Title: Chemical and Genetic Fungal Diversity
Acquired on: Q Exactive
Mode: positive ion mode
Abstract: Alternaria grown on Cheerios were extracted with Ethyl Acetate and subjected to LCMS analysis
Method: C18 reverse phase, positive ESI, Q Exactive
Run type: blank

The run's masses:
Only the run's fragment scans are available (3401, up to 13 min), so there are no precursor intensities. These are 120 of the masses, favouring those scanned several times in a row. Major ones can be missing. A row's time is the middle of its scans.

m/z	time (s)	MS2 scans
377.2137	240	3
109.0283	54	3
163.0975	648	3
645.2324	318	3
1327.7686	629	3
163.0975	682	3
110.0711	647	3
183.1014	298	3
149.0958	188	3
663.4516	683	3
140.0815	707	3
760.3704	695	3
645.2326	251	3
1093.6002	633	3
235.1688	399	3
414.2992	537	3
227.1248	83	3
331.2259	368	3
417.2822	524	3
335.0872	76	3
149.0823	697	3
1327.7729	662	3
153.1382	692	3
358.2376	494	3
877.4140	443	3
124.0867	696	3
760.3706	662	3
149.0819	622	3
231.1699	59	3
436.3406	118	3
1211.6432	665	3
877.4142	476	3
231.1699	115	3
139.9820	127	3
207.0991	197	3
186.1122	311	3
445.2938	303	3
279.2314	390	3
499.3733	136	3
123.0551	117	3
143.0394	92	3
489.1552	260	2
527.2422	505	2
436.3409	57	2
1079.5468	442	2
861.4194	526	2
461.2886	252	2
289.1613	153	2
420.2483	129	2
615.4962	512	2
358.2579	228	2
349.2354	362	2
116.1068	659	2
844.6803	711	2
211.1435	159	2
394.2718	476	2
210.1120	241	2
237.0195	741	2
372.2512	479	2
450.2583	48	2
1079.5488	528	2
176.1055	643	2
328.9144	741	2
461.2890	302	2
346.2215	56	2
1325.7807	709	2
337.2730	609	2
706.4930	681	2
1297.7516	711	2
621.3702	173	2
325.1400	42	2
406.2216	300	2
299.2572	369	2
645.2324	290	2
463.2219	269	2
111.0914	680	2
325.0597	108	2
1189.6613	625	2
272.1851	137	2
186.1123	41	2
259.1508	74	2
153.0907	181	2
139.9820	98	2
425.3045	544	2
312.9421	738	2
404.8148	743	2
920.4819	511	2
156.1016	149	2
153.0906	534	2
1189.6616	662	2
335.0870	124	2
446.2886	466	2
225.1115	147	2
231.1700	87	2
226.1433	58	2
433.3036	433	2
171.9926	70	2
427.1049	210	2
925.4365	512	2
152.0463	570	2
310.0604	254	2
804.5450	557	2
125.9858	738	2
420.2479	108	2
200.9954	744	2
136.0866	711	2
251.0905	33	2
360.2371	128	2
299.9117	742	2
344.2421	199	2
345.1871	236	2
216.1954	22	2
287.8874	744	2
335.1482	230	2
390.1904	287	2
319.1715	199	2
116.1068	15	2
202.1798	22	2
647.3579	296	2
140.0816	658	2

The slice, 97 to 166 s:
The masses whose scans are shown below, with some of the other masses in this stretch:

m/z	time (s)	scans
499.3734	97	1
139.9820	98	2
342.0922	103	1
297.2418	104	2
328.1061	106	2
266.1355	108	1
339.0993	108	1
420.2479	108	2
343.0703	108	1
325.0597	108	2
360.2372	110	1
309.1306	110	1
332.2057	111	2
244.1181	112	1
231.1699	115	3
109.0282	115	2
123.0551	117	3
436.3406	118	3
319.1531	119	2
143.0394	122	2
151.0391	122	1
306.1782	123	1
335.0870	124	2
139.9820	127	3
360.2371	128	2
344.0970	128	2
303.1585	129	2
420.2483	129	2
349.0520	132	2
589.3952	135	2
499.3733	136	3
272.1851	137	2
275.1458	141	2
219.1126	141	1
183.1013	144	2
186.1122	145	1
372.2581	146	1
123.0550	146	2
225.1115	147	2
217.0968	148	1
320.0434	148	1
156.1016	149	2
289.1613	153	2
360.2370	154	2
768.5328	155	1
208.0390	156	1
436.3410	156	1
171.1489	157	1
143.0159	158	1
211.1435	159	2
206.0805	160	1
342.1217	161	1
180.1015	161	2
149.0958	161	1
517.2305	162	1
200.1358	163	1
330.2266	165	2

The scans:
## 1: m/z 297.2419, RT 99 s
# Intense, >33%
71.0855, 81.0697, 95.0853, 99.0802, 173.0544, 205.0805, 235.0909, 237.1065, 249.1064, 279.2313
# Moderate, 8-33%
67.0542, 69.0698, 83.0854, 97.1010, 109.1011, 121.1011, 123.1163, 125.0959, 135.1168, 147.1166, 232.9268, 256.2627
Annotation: The ion is C18H33O3+.
Annotated peaks:
  279.2313 C18H31O2+ (H2O lost)
  147.1166 C11H15+
  135.1168 C10H15+
  125.0959 C8H13O+
  123.1163 C9H15+
  121.1011 C9H13+
  109.1011 C8H13+
  99.0802 C6H11O+
  97.1010 C7H13+
  95.0853 C7H11+
  83.0854 C6H11+
  81.0697 C6H9+
  71.0855 C5H11+
  69.0698 C5H9+
  67.0542 C5H7+

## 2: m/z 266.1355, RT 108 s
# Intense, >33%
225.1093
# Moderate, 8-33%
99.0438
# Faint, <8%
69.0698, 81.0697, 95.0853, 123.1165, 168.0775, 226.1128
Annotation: C12H21NNaO4+; most likely C12H21NO4 as [M+Na]+. No structure assigned. Another ion of the same compound would help confirm this.
Annotated peaks:
  225.1093 C10H18NaO4+ (C2H3N lost)
  99.0438 C5H7O2+
  95.0853 C7H11+
  81.0697 C6H9+
  69.0698 C5H9+

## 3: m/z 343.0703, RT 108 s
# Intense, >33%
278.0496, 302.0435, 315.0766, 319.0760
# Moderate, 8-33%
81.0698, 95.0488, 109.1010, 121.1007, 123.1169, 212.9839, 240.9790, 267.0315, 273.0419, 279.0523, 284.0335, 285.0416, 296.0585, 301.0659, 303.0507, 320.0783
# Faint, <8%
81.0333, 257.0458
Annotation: Mass differences fit CO to 315.0766. Small ions: 123.1169 C9H15+, 121.1007 C9H13+, 109.1010 C8H13+, 95.0488 C6H7O+, 81.0698 C6H9+, 81.0333 C5H5O+. Formula: undetermined. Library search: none.

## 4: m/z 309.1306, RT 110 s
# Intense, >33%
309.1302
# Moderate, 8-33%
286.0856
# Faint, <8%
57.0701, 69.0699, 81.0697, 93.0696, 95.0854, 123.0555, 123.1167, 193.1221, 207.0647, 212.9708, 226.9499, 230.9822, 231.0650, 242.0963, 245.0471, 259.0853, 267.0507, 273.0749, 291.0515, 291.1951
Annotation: The ion is C14H22NaO6+. A better scan would help confirm this.

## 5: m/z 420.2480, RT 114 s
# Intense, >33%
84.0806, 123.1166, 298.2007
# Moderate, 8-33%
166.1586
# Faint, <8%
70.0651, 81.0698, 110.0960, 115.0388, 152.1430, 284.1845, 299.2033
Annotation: Ranked ion formulas (unconfirmed): C22H34N3O5+ 0.67; C18H40NNaO6P+ 0.33. Top candidate: [M+H]+ of C22H33N3O5. Under C22H34N3O5+: assigned product ions: 298.2007 C16H28NO4+, 284.1845 C15H26NO4+, 166.1586 C11H20N+, 123.1166 C9H15+, 115.0388 C5H7O3+, 110.0960 C7H12N+, 84.0806 C5H10N+, 81.0698 C6H9+, 70.0651 C4H8N+. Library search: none.

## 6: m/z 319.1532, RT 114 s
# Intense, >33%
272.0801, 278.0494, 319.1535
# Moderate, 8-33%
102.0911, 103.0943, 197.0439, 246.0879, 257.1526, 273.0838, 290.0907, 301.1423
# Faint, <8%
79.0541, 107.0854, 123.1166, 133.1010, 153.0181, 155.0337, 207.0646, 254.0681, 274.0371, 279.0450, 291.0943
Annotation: The ion is C18H23O5+. A better scan would help confirm this. Some main peaks are unassigned, so the spectrum may be mixed.

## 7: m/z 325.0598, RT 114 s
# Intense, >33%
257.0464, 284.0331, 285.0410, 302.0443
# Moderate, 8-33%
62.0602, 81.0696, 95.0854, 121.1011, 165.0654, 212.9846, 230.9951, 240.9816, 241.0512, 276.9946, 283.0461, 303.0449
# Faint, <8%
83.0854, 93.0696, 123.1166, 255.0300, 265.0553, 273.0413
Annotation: Reads as iron adduct ion (FeC13H19NO5+).

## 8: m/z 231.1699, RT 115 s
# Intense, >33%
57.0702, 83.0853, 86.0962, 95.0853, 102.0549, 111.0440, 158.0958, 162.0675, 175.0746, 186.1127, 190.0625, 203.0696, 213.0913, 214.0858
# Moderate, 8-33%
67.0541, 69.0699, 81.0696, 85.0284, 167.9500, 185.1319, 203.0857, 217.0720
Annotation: Tentative composition C11H23N2O3+. A better scan would help confirm this.

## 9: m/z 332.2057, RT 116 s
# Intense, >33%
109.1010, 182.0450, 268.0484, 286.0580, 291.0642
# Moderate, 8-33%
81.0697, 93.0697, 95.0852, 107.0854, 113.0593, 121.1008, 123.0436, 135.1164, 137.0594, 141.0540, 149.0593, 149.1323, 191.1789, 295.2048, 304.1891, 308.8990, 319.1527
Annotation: Tentative composition C16H30NO6+. A better scan would help confirm this.
Annotated peaks:
  191.1789 C14H23+
  182.0450 C8H8NO4+
  149.1323 C11H17+
  149.0593 C9H9O2+
  141.0540 C7H9O3+
  137.0594 C8H9O2+
  135.1164 C10H15+
  123.0436 C7H7O2+
  121.1008 C9H13+
  113.0593 C6H9O2+
  109.1010 C8H13+
  107.0854 C8H11+
  95.0852 C7H11+
  93.0697 C7H9+
  81.0697 C6H9+

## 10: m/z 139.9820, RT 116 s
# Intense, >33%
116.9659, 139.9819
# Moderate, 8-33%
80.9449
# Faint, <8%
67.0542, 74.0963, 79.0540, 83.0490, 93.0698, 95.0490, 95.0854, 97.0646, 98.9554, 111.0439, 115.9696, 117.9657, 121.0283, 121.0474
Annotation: Formula: undetermined. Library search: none.

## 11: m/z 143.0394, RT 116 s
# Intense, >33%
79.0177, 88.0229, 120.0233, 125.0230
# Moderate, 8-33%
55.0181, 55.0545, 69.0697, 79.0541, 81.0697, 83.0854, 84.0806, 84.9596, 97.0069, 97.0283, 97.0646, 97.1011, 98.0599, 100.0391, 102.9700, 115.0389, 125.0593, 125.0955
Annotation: Small ions: 98.0599 C5H8NO+, 97.0646 C6H9O+, 81.0697 C6H9+, 79.0541 C6H7+, 69.0697 C5H9+. Formula: undetermined. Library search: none.

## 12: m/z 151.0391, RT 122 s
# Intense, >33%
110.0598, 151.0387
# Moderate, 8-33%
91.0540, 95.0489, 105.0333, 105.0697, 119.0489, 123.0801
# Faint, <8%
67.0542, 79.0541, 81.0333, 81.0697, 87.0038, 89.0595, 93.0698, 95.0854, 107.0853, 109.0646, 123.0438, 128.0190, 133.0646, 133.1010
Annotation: Tentative composition C8H7O3+. Another ion of the same compound would help confirm this.

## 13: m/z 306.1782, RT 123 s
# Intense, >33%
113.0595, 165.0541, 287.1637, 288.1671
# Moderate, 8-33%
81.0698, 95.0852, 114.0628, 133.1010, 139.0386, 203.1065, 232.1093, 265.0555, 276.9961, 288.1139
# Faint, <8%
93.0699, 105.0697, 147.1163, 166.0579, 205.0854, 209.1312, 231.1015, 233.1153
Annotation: Small ions: 147.1163 C11H15+, 139.0386 C7H7O3+, 133.1010 C10H13+, 113.0595 C6H9O2+, 105.0697 C8H9+, 95.0852 C7H11+, 93.0699 C7H9+, 81.0698 C6H9+. Formula: undetermined. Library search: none.

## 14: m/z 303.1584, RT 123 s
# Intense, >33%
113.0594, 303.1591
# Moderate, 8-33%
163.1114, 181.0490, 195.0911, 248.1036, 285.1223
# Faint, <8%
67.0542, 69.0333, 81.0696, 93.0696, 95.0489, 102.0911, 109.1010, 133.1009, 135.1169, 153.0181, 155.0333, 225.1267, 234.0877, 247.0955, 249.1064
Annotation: C18H23O4+; most likely C18H22O4 as [M+H]+. No structure assigned.
Structure candidates for C18H22O4 [M+H]+, most likely first:
  Solanapyrone A, COc1cc(C2C(C)C=CC3CCCCC32)oc(=O)c1C=O: 15%
  prosolanapyrone III, CC=CC=CCCCCC=Cc1cc(OC)c(C=O)c(=O)o1: 10%
  C=C1CCC(=C(C)C)CC1CC1=C(O)C(=O)C(OC)=CC1=O: 4%
  other: 71%
Annotated peaks:
  303.1591 precursor
  248.1036 C14H16O4+•
  181.0490 C9H9O4+
  163.1114 C11H15O+
  155.0333 C7H7O4+
  113.0594 C6H9O2+
  67.0542 C5H7+

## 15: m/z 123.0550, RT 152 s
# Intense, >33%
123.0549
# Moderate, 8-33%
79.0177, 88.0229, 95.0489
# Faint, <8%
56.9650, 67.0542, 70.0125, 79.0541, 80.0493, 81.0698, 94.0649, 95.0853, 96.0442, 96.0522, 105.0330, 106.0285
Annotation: The ion is C6H7N2O+.

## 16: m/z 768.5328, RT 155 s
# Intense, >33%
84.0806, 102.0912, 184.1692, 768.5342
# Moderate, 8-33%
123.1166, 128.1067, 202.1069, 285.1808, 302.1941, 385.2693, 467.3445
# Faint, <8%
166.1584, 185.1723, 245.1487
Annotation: Small ions: 166.1584 C11H20N+, 128.1067 C7H14NO+, 123.1166 C9H15+, 102.0912 C5H12NO+, 84.0806 C5H10N+. Often a marker: 84.0806 (lysine or pipecolate immonium); isomers are possible. Formula: undetermined. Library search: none.

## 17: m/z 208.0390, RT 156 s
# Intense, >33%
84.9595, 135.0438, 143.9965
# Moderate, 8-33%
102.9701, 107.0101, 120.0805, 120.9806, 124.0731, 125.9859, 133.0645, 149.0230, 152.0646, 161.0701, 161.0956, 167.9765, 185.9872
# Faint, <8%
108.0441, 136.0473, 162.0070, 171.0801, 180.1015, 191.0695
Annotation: Reads as calcium adduct ion (CaC7H10N3O2+).

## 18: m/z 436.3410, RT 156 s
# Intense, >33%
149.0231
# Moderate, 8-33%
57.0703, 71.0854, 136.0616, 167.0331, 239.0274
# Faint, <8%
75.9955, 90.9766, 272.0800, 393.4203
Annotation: C26H46NO4+; most likely C26H42O4 as [M+NH4]+. No structure assigned. Likely class: Benzene and substituted derivatives.
Structure candidates for C26H42O4 [M+NH4]+, most likely first:
  Dinonyl phthalate, CCCCCCCCCOC(=O)c1ccccc1C(=O)OCCCCCCCCC: 11%
  Octyl decyl phthalate, CCCCCCCCCCOC(=O)c1ccccc1C(=O)OCCCCCCCC: 5%
  1-O-heptyl 2-O-undecyl benzene-1,2-dicarboxylate, CCCCCCCCCCCOC(=O)c1ccccc1C(=O)OCCCCCCC: 4%
  bis(2-ethylheptyl) benzene-1,2-dicarboxylate, CCCCCC(CC)COC(=O)c1ccccc1C(=O)OCC(CC)CCCCC: 3%
  other: 77%
Annotated peaks:
  167.0331 C8H7O4+
  149.0231 C8H5O3+
  71.0854 C5H11+
  57.0703 C4H9+

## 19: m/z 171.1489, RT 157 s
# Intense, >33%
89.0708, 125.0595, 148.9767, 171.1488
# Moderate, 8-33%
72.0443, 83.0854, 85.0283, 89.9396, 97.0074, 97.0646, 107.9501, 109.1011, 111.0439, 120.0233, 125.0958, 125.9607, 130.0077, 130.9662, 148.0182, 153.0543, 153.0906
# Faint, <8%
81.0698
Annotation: Tentative composition C9H19N2O+. Some main peaks are unassigned, so the spectrum may be mixed.

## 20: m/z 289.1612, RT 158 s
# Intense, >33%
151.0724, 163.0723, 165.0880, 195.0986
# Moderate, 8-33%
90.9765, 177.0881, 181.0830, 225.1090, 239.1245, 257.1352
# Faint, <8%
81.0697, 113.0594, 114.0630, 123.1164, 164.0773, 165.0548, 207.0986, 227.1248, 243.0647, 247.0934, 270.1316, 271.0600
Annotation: Tentative composition C10H21N6O4+. Likely class: Organooxygen compounds.
Annotated peaks:
  257.1352 C9H17N6O3+ (CH4O lost)
  239.1245 C9H15N6O2+
  227.1248 C8H15N6O2+ (C2H6O2 lost)
  225.1090 C8H13N6O2+
  207.0986 C8H11N6O+
  195.0986 C7H11N6O+
  177.0881 C7H9N6+
  113.0594 C6H9O2+

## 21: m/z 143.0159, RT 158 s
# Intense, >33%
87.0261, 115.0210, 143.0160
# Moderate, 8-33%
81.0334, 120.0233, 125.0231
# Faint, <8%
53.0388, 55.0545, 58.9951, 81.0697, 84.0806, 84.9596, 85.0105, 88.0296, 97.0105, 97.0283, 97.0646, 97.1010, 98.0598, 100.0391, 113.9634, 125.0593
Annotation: The ion is C6H7O2S+.
Annotated peaks:
  143.0160 precursor
  115.0210 C5H7OS+ (CO lost)
  97.0283 C5H5O2+ (CH2S lost)
  97.0105 C5H5S+ (CH2O2 lost)
  87.0261 C4H7S+ (C2O2 lost)
  85.0105 C4H5S+ (C2H2O2 lost)
  81.0334 C5H5O+ (CH2OS lost)
  55.0545 C4H7+ (C2O2S lost)
  53.0388 C4H5+ (C2H2O2S lost)

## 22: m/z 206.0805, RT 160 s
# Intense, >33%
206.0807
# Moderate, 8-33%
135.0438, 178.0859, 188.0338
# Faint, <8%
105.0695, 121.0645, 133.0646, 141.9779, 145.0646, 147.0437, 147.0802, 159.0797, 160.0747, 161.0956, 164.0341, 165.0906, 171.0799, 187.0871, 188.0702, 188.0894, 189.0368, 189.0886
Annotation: Tentative composition C11H12NO3+.
Annotated peaks:
  206.0807 precursor
  188.0702 C11H10NO2+ (H2O lost)
  178.0859 C10H12NO2+ (CO lost)
  164.0341 C8H6NO3+ (C3H6 lost)
  160.0747 C10H10NO+ (CH2O2 lost)
  147.0802 C10H11O+ (CHNO2 lost)
  147.0437 C9H7O2+ (C2H5NO lost)
  145.0646 C10H9O+ (CH3NO2 lost)
  135.0438 C8H7O2+ (C3H5NO lost)
  133.0646 C9H9O+ (C2H3NO2 lost)
  121.0645 C8H9O+ (C3H3NO2 lost)
  105.0695 C8H9+

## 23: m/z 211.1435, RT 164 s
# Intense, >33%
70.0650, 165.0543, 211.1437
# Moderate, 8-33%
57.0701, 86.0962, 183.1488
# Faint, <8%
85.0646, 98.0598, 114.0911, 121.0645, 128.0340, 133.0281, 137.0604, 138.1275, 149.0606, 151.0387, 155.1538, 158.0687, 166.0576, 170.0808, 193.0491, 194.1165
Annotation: C11H19N2O2+; most likely C11H18N2O2 as [M+H]+. No structure assigned.
Structure candidates for C11H18N2O2 [M+H]+, most likely first:
  Cyclo(proline-leucine), CC(C)CC1NC(=O)C2CCCN2C1=O: 28%
  other: 72%
Annotated peaks:
  211.1437 precursor
  183.1488 C10H19N2O+ (CO lost)
  138.1275 C9H16N+ (C2H3NO2 lost)
  137.0604 C8H9O2+ (C3H10N2 lost)
  121.0645 C8H9O+ (C3H10N2O lost)
  114.0911 C6H12NO+ (C5H7NO lost)
  98.0598 C5H8NO+
  86.0962 C5H12N+
  85.0646 C5H9O+
  70.0650 C4H8N+
  57.0701 C4H9+

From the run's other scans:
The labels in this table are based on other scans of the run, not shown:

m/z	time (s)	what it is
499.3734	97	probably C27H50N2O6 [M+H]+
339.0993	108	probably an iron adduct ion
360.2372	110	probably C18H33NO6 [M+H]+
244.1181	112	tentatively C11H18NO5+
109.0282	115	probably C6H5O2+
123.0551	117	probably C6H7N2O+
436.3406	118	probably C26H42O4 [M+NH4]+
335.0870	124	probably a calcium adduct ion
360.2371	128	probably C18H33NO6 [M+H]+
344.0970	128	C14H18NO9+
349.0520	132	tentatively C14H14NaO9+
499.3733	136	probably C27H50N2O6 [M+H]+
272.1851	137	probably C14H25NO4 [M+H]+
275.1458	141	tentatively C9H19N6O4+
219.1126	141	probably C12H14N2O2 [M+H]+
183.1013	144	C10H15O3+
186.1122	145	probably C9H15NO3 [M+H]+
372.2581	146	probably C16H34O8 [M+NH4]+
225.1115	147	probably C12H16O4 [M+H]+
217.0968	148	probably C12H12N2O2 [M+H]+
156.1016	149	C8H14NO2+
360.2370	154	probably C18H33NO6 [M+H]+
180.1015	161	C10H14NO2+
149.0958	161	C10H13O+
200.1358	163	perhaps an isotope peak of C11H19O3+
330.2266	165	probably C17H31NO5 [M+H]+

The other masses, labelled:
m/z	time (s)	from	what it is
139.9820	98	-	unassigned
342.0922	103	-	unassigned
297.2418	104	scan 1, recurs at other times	C18H33O3+ (perhaps background, or a peak's tail)
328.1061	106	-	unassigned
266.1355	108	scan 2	probably C12H21NO4 [M+Na]+
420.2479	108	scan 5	unassigned
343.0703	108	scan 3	unassigned
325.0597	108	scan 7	probably an iron adduct ion
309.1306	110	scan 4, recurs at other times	probably C14H22NaO6+ (perhaps background, or a peak's tail)
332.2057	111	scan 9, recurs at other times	tentatively C16H30NO6+ (perhaps background, or a peak's tail)
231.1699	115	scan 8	tentatively C11H23N2O3+
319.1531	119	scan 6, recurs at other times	probably C18H23O5+ (the spectrum may be mixed) (perhaps background, or a peak's tail)
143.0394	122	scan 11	unassigned
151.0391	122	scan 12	tentatively C8H7O3+
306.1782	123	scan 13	unassigned
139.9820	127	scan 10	unassigned
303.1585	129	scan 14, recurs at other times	probably C18H22O4 [M+H]+ (perhaps background, or a peak's tail)
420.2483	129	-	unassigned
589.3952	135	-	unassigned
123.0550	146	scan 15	probably C6H7N2O+
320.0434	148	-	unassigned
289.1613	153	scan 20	tentatively C10H21N6O4+
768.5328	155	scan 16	unassigned
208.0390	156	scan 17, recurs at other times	probably a calcium adduct ion (perhaps background, or a peak's tail)
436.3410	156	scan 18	probably C26H42O4 [M+NH4]+
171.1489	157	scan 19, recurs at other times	tentatively C9H19N2O+ (the spectrum may be mixed) (perhaps background, or a peak's tail)
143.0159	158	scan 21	C6H7O2S+
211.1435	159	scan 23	probably C11H18N2O2 [M+H]+
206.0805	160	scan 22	tentatively C11H12NO3+
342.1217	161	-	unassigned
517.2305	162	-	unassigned